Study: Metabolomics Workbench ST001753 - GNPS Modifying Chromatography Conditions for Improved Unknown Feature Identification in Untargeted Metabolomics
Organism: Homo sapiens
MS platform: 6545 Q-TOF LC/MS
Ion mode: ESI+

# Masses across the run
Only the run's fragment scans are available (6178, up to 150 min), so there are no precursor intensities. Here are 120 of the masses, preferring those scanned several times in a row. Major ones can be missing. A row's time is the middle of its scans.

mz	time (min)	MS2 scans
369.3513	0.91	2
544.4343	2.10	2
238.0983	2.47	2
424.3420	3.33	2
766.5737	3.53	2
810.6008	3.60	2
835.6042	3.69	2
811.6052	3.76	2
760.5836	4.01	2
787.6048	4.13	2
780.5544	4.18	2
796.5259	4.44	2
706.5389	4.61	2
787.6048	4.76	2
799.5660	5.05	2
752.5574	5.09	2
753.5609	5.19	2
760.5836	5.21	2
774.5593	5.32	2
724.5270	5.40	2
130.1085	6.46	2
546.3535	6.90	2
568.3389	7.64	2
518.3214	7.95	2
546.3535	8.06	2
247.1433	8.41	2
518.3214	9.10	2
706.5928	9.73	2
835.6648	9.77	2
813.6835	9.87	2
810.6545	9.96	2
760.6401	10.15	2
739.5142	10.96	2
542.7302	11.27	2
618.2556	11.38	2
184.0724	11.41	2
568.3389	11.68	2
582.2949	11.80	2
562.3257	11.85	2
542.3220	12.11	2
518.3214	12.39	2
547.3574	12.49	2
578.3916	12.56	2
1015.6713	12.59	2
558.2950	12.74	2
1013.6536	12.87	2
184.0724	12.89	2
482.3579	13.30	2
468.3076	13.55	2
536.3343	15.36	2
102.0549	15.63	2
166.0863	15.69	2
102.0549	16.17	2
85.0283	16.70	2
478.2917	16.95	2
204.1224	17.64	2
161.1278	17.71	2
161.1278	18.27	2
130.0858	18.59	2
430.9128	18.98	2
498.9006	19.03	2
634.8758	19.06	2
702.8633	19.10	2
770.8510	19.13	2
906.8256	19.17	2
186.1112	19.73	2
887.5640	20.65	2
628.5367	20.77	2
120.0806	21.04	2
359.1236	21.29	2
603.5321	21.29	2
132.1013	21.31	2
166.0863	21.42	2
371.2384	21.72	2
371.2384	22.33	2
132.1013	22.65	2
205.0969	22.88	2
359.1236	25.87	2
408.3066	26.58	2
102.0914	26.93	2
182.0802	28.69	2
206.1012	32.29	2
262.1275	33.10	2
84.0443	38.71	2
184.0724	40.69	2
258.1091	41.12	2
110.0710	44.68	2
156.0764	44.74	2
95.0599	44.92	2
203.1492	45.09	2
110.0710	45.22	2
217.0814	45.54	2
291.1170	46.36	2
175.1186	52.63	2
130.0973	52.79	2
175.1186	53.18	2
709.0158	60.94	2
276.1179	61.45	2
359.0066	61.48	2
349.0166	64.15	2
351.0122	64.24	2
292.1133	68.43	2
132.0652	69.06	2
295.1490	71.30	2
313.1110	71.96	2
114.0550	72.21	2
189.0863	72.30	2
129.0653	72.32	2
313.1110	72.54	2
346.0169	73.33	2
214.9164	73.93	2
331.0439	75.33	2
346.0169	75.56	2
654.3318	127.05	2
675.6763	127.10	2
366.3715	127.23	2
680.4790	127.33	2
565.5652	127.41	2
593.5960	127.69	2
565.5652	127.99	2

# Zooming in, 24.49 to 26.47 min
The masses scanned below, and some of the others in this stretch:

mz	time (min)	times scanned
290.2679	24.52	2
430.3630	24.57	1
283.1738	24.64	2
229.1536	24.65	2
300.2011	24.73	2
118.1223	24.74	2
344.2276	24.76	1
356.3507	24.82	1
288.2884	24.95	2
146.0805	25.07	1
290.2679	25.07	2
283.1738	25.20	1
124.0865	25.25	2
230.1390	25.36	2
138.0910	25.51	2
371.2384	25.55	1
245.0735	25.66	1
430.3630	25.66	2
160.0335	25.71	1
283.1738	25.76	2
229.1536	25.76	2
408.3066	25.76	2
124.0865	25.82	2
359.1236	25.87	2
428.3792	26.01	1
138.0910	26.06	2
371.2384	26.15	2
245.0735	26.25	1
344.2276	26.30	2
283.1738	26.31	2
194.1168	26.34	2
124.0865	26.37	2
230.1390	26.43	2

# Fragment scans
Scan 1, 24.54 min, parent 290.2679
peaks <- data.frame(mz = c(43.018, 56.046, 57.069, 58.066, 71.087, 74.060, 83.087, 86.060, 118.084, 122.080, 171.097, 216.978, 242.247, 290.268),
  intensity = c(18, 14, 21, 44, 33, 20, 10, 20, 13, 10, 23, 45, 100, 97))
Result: Likely formula C16H35NO3 ([M+H]+, ion C16H36NO3+). (p = 0.77).
Fragment ions:
43.018 C2H3O+
57.069 C4H9+
74.060 C3H8NO+
86.060 C4H8NO+
122.080 C4H12NO3+
242.247 C15H32NO+ (loss of CH4O2)
290.268 precursor
Candidates for C16H32O3 [M+NH4]+, with the chance of each:
16-hydroxypalmitic acid, O=C(O)CCCCCCCCCCCCCCCO (0.07)
hydroxyhexadecanoate, CCCCCCCCCCCCCCC(O)C(=O)O (0.05)
not listed (0.88)

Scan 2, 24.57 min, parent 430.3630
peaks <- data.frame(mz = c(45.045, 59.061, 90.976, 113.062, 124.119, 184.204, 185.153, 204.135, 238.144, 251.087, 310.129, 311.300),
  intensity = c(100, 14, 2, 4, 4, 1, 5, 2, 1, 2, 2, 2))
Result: Ranked ion formulas (unconfirmed): C23H48N3O4+, score 0.27.

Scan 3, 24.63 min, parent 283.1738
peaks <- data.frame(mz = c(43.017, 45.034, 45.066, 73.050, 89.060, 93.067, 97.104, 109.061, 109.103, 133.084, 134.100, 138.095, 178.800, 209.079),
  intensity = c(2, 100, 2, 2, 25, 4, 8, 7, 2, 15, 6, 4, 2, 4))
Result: [M+H]+ of C12H26O7; best candidate, uncertain: Hexaethylene glycol, OCCOCCOCCOCCOCCOCCO. This ion alone may not settle the call. (p = 0.52).
Fragment ions:
45.034 C2H5O+
89.060 C4H9O2+

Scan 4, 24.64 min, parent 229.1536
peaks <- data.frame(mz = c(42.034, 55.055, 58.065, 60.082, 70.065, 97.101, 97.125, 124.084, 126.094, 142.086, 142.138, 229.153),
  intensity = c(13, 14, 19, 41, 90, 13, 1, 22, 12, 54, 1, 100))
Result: Low-mass fragments fit 97.101 C7H13+, 70.065 C4H8N+, 58.065 C3H8N+, 55.055 C4H7+, 42.034 C2H4N+. Commonly read as 70.065 (proline immonium), though other structures fit.

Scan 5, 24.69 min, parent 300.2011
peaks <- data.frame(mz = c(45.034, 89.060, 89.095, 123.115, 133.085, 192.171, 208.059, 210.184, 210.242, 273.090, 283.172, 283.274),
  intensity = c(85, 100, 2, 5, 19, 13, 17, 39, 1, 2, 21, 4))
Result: [M+NH4]+ of C12H26O7, probably Hexaethylene glycol, OCCOCCOCCOCCOCCOCCO. (p = 0.88).
Fragment ions:
45.034 C2H5O+
89.060 C4H9O2+ (piece *CCOCCO)
133.085 C6H13O3+ (piece *CCOCCOCCO)
Candidates for C12H26O7 [M+NH4]+, with the chance of each:
Hexaethylene glycol, OCCOCCOCCOCCOCCOCCO (0.88)
not listed (0.12)

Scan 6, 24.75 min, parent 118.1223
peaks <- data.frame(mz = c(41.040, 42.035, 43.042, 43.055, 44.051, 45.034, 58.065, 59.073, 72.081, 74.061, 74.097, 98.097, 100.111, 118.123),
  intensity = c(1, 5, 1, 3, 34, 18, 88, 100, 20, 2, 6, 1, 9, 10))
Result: [M+H]+ of C6H15NO, probably N,N-Diethylethanolamine, CCN(CC)CCO. (p = 0.80). Likely class: Organonitrogen compounds.
Fragment ions:
45.034 C2H5O+ (loss of C4H11N)
58.065 C3H8N+ (loss of C3H8O)
72.081 C4H10N+ (loss of C2H6O)
74.097 C4H12N+ (loss of C2H4O)
100.111 C6H14N+ (loss of H2O)
118.123 precursor
Candidates for C6H15NO [M+H]+, with the chance of each:
N,N-Diethylethanolamine, CCN(CC)CCO (0.80)
not listed (0.20)

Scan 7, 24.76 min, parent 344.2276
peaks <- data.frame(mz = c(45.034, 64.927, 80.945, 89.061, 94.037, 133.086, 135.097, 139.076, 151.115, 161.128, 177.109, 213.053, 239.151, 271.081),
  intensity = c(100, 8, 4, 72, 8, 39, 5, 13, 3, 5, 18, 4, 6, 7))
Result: Low-mass fragments fit 89.061 C4H9O2+, 45.034 C2H5O+. Commonly read as 89.061 (polyethylene glycol unit), though other structures fit.

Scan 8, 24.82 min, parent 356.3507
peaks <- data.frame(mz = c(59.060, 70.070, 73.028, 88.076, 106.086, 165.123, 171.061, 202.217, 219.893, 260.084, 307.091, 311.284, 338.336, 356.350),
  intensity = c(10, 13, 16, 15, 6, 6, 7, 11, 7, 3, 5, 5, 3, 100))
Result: Best ion formula, uncertain: C22H46NO2+.

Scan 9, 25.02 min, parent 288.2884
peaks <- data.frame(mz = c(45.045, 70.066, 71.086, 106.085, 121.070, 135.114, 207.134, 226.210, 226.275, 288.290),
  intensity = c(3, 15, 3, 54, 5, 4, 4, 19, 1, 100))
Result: Ion formula C17H38NO2+; adduct and structure open. (p = 0.98).
Fragment ions:
71.086 C5H11+
106.085 C4H12NO2+
288.290 precursor

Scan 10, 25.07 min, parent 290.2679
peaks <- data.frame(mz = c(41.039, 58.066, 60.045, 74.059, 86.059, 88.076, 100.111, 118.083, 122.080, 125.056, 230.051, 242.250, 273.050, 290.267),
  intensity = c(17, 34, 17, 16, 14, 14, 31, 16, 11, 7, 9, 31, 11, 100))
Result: Best ion formula, uncertain: C16H36NO3+. (p = 0.76).
Fragment ions:
41.039 C3H5+
58.066 C3H8N+
60.045 C2H6NO+
74.059 C3H8NO+
86.059 C4H8NO+
88.076 C4H10NO+
100.111 C6H14N+
122.080 C4H12NO3+
290.267 precursor
Candidates, with the chance of each:
16-hydroxypalmitic acid, O=C(O)CCCCCCCCCCCCCCCO as [M+NH4]+ (0.27)
N,N-bis(2-hydroxyethyl)dodecan-1-amine oxide, CCCCCCCCCCCC[N+]([O-])(CCO)CCO as [M+H]+ (0.04)
not listed (0.69)

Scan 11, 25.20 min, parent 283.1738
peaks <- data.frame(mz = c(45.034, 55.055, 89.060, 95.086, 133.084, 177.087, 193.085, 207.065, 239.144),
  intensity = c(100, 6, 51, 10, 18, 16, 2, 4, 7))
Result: Best structure, with high confidence: Hexaethylene glycol, OCCOCCOCCOCCOCCOCCO (C12H26O7, [M+H]+). (p = 0.95). Likely class: Organooxygen compounds.
Fragment ions:
45.034 C2H5O+
89.060 C4H9O2+ (piece *CCOCCO)
95.086 C7H11+
Candidates for C12H26O7 [M+H]+, with the chance of each:
Hexaethylene glycol, OCCOCCOCCOCCOCCOCCO (0.95)
not listed (0.05)

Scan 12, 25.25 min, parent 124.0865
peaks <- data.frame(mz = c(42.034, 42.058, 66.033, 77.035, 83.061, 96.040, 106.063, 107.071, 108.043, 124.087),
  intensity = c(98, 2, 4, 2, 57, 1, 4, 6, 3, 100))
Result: Ion formula C6H10N3+; adduct and structure open. (p = 0.98).
Fragment ions:
42.034 C2H4N+ (loss of C4H6N2)
83.061 C4H7N2+ (loss of C2H3N)
124.087 precursor

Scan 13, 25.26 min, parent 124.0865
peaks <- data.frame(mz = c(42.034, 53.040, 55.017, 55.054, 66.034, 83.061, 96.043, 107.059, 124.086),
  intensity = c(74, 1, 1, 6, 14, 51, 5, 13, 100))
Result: Ion formula C6H10N3+; adduct and structure open. (p = 1.00).
Fragment ions:
42.034 C2H4N+ (loss of C4H6N2)
55.054 C4H7+ (loss of C2H3N3)
66.034 C4H4N+ (loss of C2H6N2)
83.061 C4H7N2+ (loss of C2H3N)
124.086 precursor

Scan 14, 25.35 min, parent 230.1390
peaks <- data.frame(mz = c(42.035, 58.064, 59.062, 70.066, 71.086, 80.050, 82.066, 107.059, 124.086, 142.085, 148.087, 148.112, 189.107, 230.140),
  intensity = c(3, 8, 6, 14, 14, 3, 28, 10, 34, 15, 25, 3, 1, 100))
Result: Ion formula C12H16N5+; adduct and structure open. (p = 0.94). Likely class: Diazines.
Fragment ions:
42.035 C2H4N+
58.064 C3H8N+
71.086 C5H11+
80.050 C5H6N+
82.066 C5H8N+
124.086 C6H10N3+
148.087 C8H10N3+ (loss of C4H6N2)
148.112 C10H14N+ (loss of C2H2N4)
230.140 precursor

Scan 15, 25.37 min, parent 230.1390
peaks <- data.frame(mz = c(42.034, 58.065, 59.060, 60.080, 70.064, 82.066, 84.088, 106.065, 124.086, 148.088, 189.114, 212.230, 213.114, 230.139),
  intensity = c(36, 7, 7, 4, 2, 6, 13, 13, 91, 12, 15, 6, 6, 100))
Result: Ion formula C12H16N5+; adduct and structure open. (p = 0.94). Likely class: Diazines.
Fragment ions:
42.034 C2H4N+
58.065 C3H8N+
59.060 C2H7N2+
82.066 C5H8N+
106.065 C7H8N+
124.086 C6H10N3+
189.114 C10H13N4+ (loss of C2H3N)
213.114 C12H13N4+ (loss of NH3)
230.139 precursor

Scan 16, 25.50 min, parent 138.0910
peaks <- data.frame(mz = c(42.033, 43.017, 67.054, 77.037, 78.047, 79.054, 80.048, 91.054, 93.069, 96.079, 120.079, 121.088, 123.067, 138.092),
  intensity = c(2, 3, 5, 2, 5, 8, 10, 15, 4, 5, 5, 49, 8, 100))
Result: Ion formula C8H12NO+; adduct and structure open. (p = 1.00).
Fragment ions:
43.017 C2H3O+ (loss of C6H9N)
67.054 C5H7+ (loss of C3H5NO)
79.054 C6H7+ (loss of C2H5NO)
91.054 C7H7+ (loss of CH5NO)
121.088 C8H11N+•
123.067 C7H9NO+•
138.092 precursor
Candidates, with the chance of each:
1-hydroxy-2,3,4-trimethylpyridin-1-ium, Cc1cc[n+](O)c(C)c1C as [M]+ (0.14)
1-hydroxy-2,3,6-trimethylpyridin-1-ium, Cc1ccc(C)[n+](O)c1C as [M]+ (0.11)
1-hydroxy-2,4,6-trimethylpyridin-1-ium, Cc1cc(C)[n+](O)c(C)c1 as [M]+ (0.10)
1-hydroxy-3,4,5-trimethylpyridin-1-ium, Cc1c[n+](O)cc(C)c1C as [M]+ (0.09)
2,4,5-trimethyl-1-oxidopyridin-1-ium, Cc1cc(C)[n+]([O-])cc1C as [M+H]+ (0.04)
not listed (0.52)

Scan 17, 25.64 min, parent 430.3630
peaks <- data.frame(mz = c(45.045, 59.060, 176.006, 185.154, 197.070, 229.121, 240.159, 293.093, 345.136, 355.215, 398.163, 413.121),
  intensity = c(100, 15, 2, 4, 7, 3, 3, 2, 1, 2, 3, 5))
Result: Low-mass fragments fit 59.060 C2H7N2+. Ranked ion formulas (unconfirmed): C23H48N3O4+, score 0.57. The first would be C23H47N3O4 as [M+H]+.

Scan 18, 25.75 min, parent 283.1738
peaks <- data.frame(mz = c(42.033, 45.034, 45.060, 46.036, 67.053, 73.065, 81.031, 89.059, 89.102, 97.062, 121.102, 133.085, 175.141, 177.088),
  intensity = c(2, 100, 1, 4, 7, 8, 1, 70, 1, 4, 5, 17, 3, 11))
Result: Best structure, with high confidence: Hexaethylene glycol, OCCOCCOCCOCCOCCOCCO (C12H26O7, [M+H]+). (p = 0.95). Likely class: Organooxygen compounds.
Fragment ions:
45.034 C2H5O+
73.065 C4H9O+
89.059 C4H9O2+ (piece *CCOCCO)
121.102 C9H13+
133.085 C6H13O3+ (piece *CCOCCOCCO)
Candidates for C12H26O7 [M+H]+, with the chance of each:
Hexaethylene glycol, OCCOCCOCCOCCOCCOCCO (0.95)
not listed (0.05)

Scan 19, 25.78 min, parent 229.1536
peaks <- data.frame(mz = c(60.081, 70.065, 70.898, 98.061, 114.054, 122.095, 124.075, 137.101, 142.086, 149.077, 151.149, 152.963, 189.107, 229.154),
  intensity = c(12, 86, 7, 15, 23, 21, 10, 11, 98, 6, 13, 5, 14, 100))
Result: Ion formula C11H21N2O3+; adduct and structure open. (p = 1.00). Likely class: Carboxylic acids and derivatives.
Fragment ions:
60.081 C3H10N+
70.065 C4H8N+
98.061 C5H8NO+
114.054 C5H8NO2+
124.075 C7H10NO+
142.086 C7H12NO2+ (loss of C4H9NO)
229.154 precursor

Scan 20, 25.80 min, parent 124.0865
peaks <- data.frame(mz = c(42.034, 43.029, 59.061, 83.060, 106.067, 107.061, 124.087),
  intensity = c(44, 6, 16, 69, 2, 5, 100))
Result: Ion formula C6H10N3+; adduct and structure open. (p = 1.00).
Fragment ions:
42.034 C2H4N+ (loss of C4H6N2)
59.061 C2H7N2+ (loss of C4H3N)
83.060 C4H7N2+ (loss of C2H3N)
107.061 C6H7N2+ (loss of NH3)
124.087 precursor

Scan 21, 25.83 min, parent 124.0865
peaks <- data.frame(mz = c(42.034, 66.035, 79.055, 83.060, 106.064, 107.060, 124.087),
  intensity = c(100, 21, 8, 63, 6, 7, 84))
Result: Ion formula C6H10N3+; adduct and structure open. (p = 1.00).
Fragment ions:
42.034 C2H4N+ (loss of C4H6N2)
66.035 C4H4N+ (loss of C2H6N2)
83.060 C4H7N2+ (loss of C2H3N)
107.060 C6H7N2+ (loss of NH3)
124.087 precursor

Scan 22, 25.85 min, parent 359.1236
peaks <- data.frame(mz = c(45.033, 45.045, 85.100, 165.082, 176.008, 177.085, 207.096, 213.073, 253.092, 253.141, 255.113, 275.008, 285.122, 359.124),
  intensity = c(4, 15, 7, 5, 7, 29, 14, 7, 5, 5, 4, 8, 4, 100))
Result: Low-mass fragments fit 85.100 C6H13+, 45.033 C2H5O+.

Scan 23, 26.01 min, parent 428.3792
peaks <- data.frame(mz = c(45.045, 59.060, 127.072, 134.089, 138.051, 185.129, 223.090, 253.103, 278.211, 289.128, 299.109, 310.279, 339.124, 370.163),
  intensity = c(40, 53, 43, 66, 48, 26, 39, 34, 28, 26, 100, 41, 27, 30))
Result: Low-mass fragments fit 59.060 C2H7N2+.

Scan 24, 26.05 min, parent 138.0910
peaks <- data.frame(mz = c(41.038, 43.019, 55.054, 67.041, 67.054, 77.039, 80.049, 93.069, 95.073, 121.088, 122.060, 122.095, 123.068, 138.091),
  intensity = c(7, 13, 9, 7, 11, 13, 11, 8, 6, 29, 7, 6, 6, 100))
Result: Ion formula C8H12NO+; adduct and structure open. (p = 0.99).
Fragment ions:
41.038 C3H5+ (loss of C5H7NO)
55.054 C4H7+ (loss of C4H5NO)
67.054 C5H7+ (loss of C3H5NO)
77.039 C6H5+ (loss of C2H7NO)
80.049 C5H6N+ (loss of C3H6O)
93.069 C7H9+ (loss of CH3NO)
121.088 C8H11N+•
122.060 C7H8NO+ (loss of CH4)
123.068 C7H9NO+•
138.091 precursor
Candidates for C8H12NO [M]+, with the chance of each:
1-hydroxy-3,4,5-trimethylpyridin-1-ium, Cc1c[n+](O)cc(C)c1C (0.29)
1-hydroxy-2,3,4-trimethylpyridin-1-ium, Cc1cc[n+](O)c(C)c1C (0.15)
1-hydroxy-2,4,5-trimethylpyridin-1-ium, Cc1cc(C)[n+](O)cc1C (0.08)
1-hydroxy-2,3,6-trimethylpyridin-1-ium, Cc1ccc(C)[n+](O)c1C (0.08)
1-hydroxy-2,4,6-trimethylpyridin-1-ium, Cc1cc(C)[n+](O)c(C)c1 (0.07)
not listed (0.33)

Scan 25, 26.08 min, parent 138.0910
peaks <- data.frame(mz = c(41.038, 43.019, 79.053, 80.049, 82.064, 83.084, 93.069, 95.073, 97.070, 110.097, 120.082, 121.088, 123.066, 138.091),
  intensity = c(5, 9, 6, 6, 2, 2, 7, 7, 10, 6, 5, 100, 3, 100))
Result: Likely formula C8H11NO ([M+H]+, ion C8H12NO+). (p = 0.73).
Fragment ions:
41.038 C3H5+ (loss of C5H7NO)
43.019 C2H3O+ (loss of C6H9N)
80.049 C5H6N+ (loss of C3H6O)
93.069 C7H9+ (loss of CH3NO)
110.097 C7H12N+ (loss of CO)
121.088 C8H11N+•
138.091 precursor
Candidates, with the chance of each:
2,4,6-Trimethylpyridine 1-oxide, Cc1cc(C)[n+]([O-])c(C)c1 as [M+H]+ (0.25)
1-hydroxy-2,4,5-trimethylpyridin-1-ium, Cc1cc(C)[n+](O)cc1C as [M]+ (0.13)
1-hydroxy-2,3,6-trimethylpyridin-1-ium, Cc1ccc(C)[n+](O)c1C as [M]+ (0.09)
1-hydroxy-2,3,4-trimethylpyridin-1-ium, Cc1cc[n+](O)c(C)c1C as [M]+ (0.07)
2,3,5-trimethyl-1-oxidopyridin-1-ium, Cc1cc(C)c(C)[n+]([O-])c1 as [M+H]+ (0.04)
not listed (0.42)

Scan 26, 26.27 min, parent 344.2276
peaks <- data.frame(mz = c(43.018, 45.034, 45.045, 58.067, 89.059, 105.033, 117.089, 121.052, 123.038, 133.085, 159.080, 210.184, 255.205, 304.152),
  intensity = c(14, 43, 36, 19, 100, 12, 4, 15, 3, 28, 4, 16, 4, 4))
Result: Best structure, with high confidence: heptaethylene glycol, OCCOCCOCCOCCOCCOCCOCCO (C14H30O8, [M+NH4]+). (p = 0.93). Likely class: Organooxygen compounds.
Fragment ions:
43.018 C2H3O+
45.034 C2H5O+
89.059 C4H9O2+ (piece *CCOCCO)
105.033 C7H5O+
133.085 C6H13O3+ (piece *CCOCCOCCO)
159.080 C11H11O+
210.184 C13H24NO+
Candidates for C14H30O8 [M+NH4]+, with the chance of each:
heptaethylene glycol, OCCOCCOCCOCCOCCOCCOCCO (0.93)
not listed (0.07)

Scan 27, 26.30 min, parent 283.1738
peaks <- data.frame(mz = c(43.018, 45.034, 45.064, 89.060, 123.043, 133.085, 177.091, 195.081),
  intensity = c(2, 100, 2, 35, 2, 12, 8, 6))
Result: Best structure, with high confidence: Hexaethylene glycol, OCCOCCOCCOCCOCCOCCO (C12H26O7, [M+H]+). (p = 0.96). Likely class: Organooxygen compounds.
Fragment ions:
45.034 C2H5O+
89.060 C4H9O2+ (piece *CCOCCO)
133.085 C6H13O3+ (piece *CCOCCOCCO)
Candidates for C12H26O7 [M+H]+, with the chance of each:
Hexaethylene glycol, OCCOCCOCCOCCOCCOCCO (0.96)
not listed (0.04)

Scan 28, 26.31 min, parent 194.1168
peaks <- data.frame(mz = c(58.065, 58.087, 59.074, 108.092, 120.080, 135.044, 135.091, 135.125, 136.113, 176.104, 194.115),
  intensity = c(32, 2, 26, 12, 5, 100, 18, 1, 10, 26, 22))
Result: Likely formula C11H15NO2 ([M+H]+, ion C11H16NO2+). (p = 0.95).
Fragment ions:
58.065 C3H8N+
120.080 C8H10N+ (loss of C3H6O2)
135.044 C8H7O2+ (loss of C3H9N)
136.113 C9H14N+ (loss of C2H2O2)
194.115 precursor
Candidates for C11H15NO2 [M+H]+, with the chance of each:
1,3-Benzodioxolylbutanamine, CCC(N)Cc1ccc2c(c1)OCO2 (0.07)
CNC(C)Cc1cccc(C(=O)O)c1 (in silico) (0.03)
not listed (0.90)

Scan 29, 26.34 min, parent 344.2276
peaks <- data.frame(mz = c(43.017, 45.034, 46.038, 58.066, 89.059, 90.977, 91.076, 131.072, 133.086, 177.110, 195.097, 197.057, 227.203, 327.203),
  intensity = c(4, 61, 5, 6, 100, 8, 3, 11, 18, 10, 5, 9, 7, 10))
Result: Best structure, with high confidence: heptaethylene glycol, OCCOCCOCCOCCOCCOCCOCCO (C14H30O8, [M+NH4]+). (p = 0.92). Likely class: Organooxygen compounds.
Fragment ions:
45.034 C2H5O+
89.059 C4H9O2+ (piece *CCOCCO)
133.086 C6H13O3+ (piece *CCOCCOCCO)
Candidates for C14H30O8 [M+NH4]+, with the chance of each:
heptaethylene glycol, OCCOCCOCCOCCOCCOCCOCCO (0.92)
not listed (0.08)

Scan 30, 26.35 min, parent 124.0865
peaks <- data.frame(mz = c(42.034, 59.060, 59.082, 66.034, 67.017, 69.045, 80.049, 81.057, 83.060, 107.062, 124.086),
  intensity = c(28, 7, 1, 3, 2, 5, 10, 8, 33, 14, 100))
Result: Ion formula C6H10N3+; adduct and structure open. (p = 1.00).
Fragment ions:
42.034 C2H4N+ (loss of C4H6N2)
59.060 C2H7N2+ (loss of C4H3N)
66.034 C4H4N+ (loss of C2H6N2)
69.045 C3H5N2+ (loss of C3H5N)
80.049 C5H6N+ (loss of CH4N2)
83.060 C4H7N2+ (loss of C2H3N)
124.086 precursor

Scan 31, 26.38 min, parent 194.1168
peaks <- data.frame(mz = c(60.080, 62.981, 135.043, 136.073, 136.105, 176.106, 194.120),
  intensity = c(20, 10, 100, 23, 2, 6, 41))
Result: Likely formula C11H15NO2 ([M+H]+, ion C11H16NO2+). (p = 0.81).
Fragment ions:
60.080 C3H10N+
135.043 C8H7O2+ (loss of C3H9N)
176.106 C11H14NO+ (loss of H2O)
Candidates for C11H15NO2 [M+H]+, with the chance of each:
2-phenyl-2-(propan-2-ylamino)acetic acid, CC(C)NC(C(=O)O)c1ccccc1 (0.12)
1,3-Benzodioxolylbutanamine, CCC(N)Cc1ccc2c(c1)OCO2 (0.03)
not listed (0.85)

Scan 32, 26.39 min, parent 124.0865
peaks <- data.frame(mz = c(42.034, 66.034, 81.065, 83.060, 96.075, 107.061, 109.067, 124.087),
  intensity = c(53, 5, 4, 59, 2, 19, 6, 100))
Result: Ion formula C6H10N3+; adduct and structure open. Possibly formed in the source. (p = 1.00).
Fragment ions:
42.034 C2H4N+ (loss of C4H6N2)
66.034 C4H4N+ (loss of C2H6N2)
83.060 C4H7N2+ (loss of C2H3N)
107.061 C6H7N2+ (loss of NH3)
124.087 precursor

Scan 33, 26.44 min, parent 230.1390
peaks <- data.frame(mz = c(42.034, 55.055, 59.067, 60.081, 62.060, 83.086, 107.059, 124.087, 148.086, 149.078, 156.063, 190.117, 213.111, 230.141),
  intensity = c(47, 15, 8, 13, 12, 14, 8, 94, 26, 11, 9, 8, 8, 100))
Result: Ion formula C12H16N5+; adduct and structure open. (p = 0.94). Likely class: Diazines.
Fragment ions:
42.034 C2H4N+
55.055 C4H7+
60.081 C3H10N+
83.086 C6H11+
124.087 C6H10N3+
148.086 C8H10N3+ (loss of C4H6N2)
230.141 precursor

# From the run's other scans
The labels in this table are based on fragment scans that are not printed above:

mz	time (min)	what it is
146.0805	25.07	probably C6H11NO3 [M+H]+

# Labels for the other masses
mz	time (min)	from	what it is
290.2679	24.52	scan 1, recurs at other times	probably C16H35NO3 [M+H]+ (perhaps background, or a peak's tail)
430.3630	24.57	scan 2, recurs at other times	unlabelled (perhaps background, or a peak's tail)
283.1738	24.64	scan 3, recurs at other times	tentatively Hexaethylene glycol, C12H26O7 [M+H]+, usually a lab contaminant (perhaps background, or a peak's tail)
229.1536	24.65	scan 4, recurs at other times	unlabelled (perhaps background, or a peak's tail)
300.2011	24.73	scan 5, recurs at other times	likely Hexaethylene glycol, C12H26O7 [M+NH4]+, usually a lab contaminant (perhaps background, or a peak's tail)
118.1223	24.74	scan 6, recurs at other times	likely N,N-Diethylethanolamine, C6H15NO [M+H]+, usually a lab contaminant (perhaps background, or a peak's tail)
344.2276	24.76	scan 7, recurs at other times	unlabelled (perhaps background, or a peak's tail)
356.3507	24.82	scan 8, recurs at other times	tentatively C22H46NO2+ (perhaps background, or a peak's tail)
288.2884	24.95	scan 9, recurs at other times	C17H38NO2+ (perhaps background, or a peak's tail)
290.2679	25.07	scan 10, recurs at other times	tentatively C16H36NO3+ (perhaps background, or a peak's tail)
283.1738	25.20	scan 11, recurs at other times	Hexaethylene glycol, C12H26O7 [M+H]+, usually a lab contaminant (perhaps background, or a peak's tail)
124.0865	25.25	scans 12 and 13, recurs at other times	C6H10N3+ (perhaps background, or a peak's tail)
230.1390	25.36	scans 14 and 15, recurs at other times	C12H16N5+ (perhaps background, or a peak's tail)
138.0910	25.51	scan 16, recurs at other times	C8H12NO+ (perhaps background, or a peak's tail)
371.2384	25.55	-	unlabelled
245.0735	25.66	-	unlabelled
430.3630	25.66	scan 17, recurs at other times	unlabelled (perhaps background, or a peak's tail)
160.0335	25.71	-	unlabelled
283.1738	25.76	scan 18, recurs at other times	Hexaethylene glycol, C12H26O7 [M+H]+, usually a lab contaminant (perhaps background, or a peak's tail)
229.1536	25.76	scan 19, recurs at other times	C11H21N2O3+ (perhaps background, or a peak's tail)
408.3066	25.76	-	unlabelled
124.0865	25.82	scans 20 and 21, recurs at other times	C6H10N3+ (perhaps background, or a peak's tail)
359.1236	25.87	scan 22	unlabelled
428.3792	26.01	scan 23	unlabelled
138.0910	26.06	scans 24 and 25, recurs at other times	probably C8H11NO [M+H]+ (perhaps background, or a peak's tail)
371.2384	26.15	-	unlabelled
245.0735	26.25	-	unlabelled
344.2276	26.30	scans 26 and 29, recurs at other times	heptaethylene glycol, C14H30O8 [M+NH4]+, usually a lab contaminant (perhaps background, or a peak's tail)
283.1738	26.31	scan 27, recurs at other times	Hexaethylene glycol, C12H26O7 [M+H]+, usually a lab contaminant (perhaps background, or a peak's tail)
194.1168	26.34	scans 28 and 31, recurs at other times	probably C11H15NO2 [M+H]+ (perhaps background, or a peak's tail)
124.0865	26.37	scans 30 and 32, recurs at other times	C6H10N3+ (perhaps background, or a peak's tail)
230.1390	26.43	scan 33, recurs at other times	C12H16N5+ (perhaps background, or a peak's tail)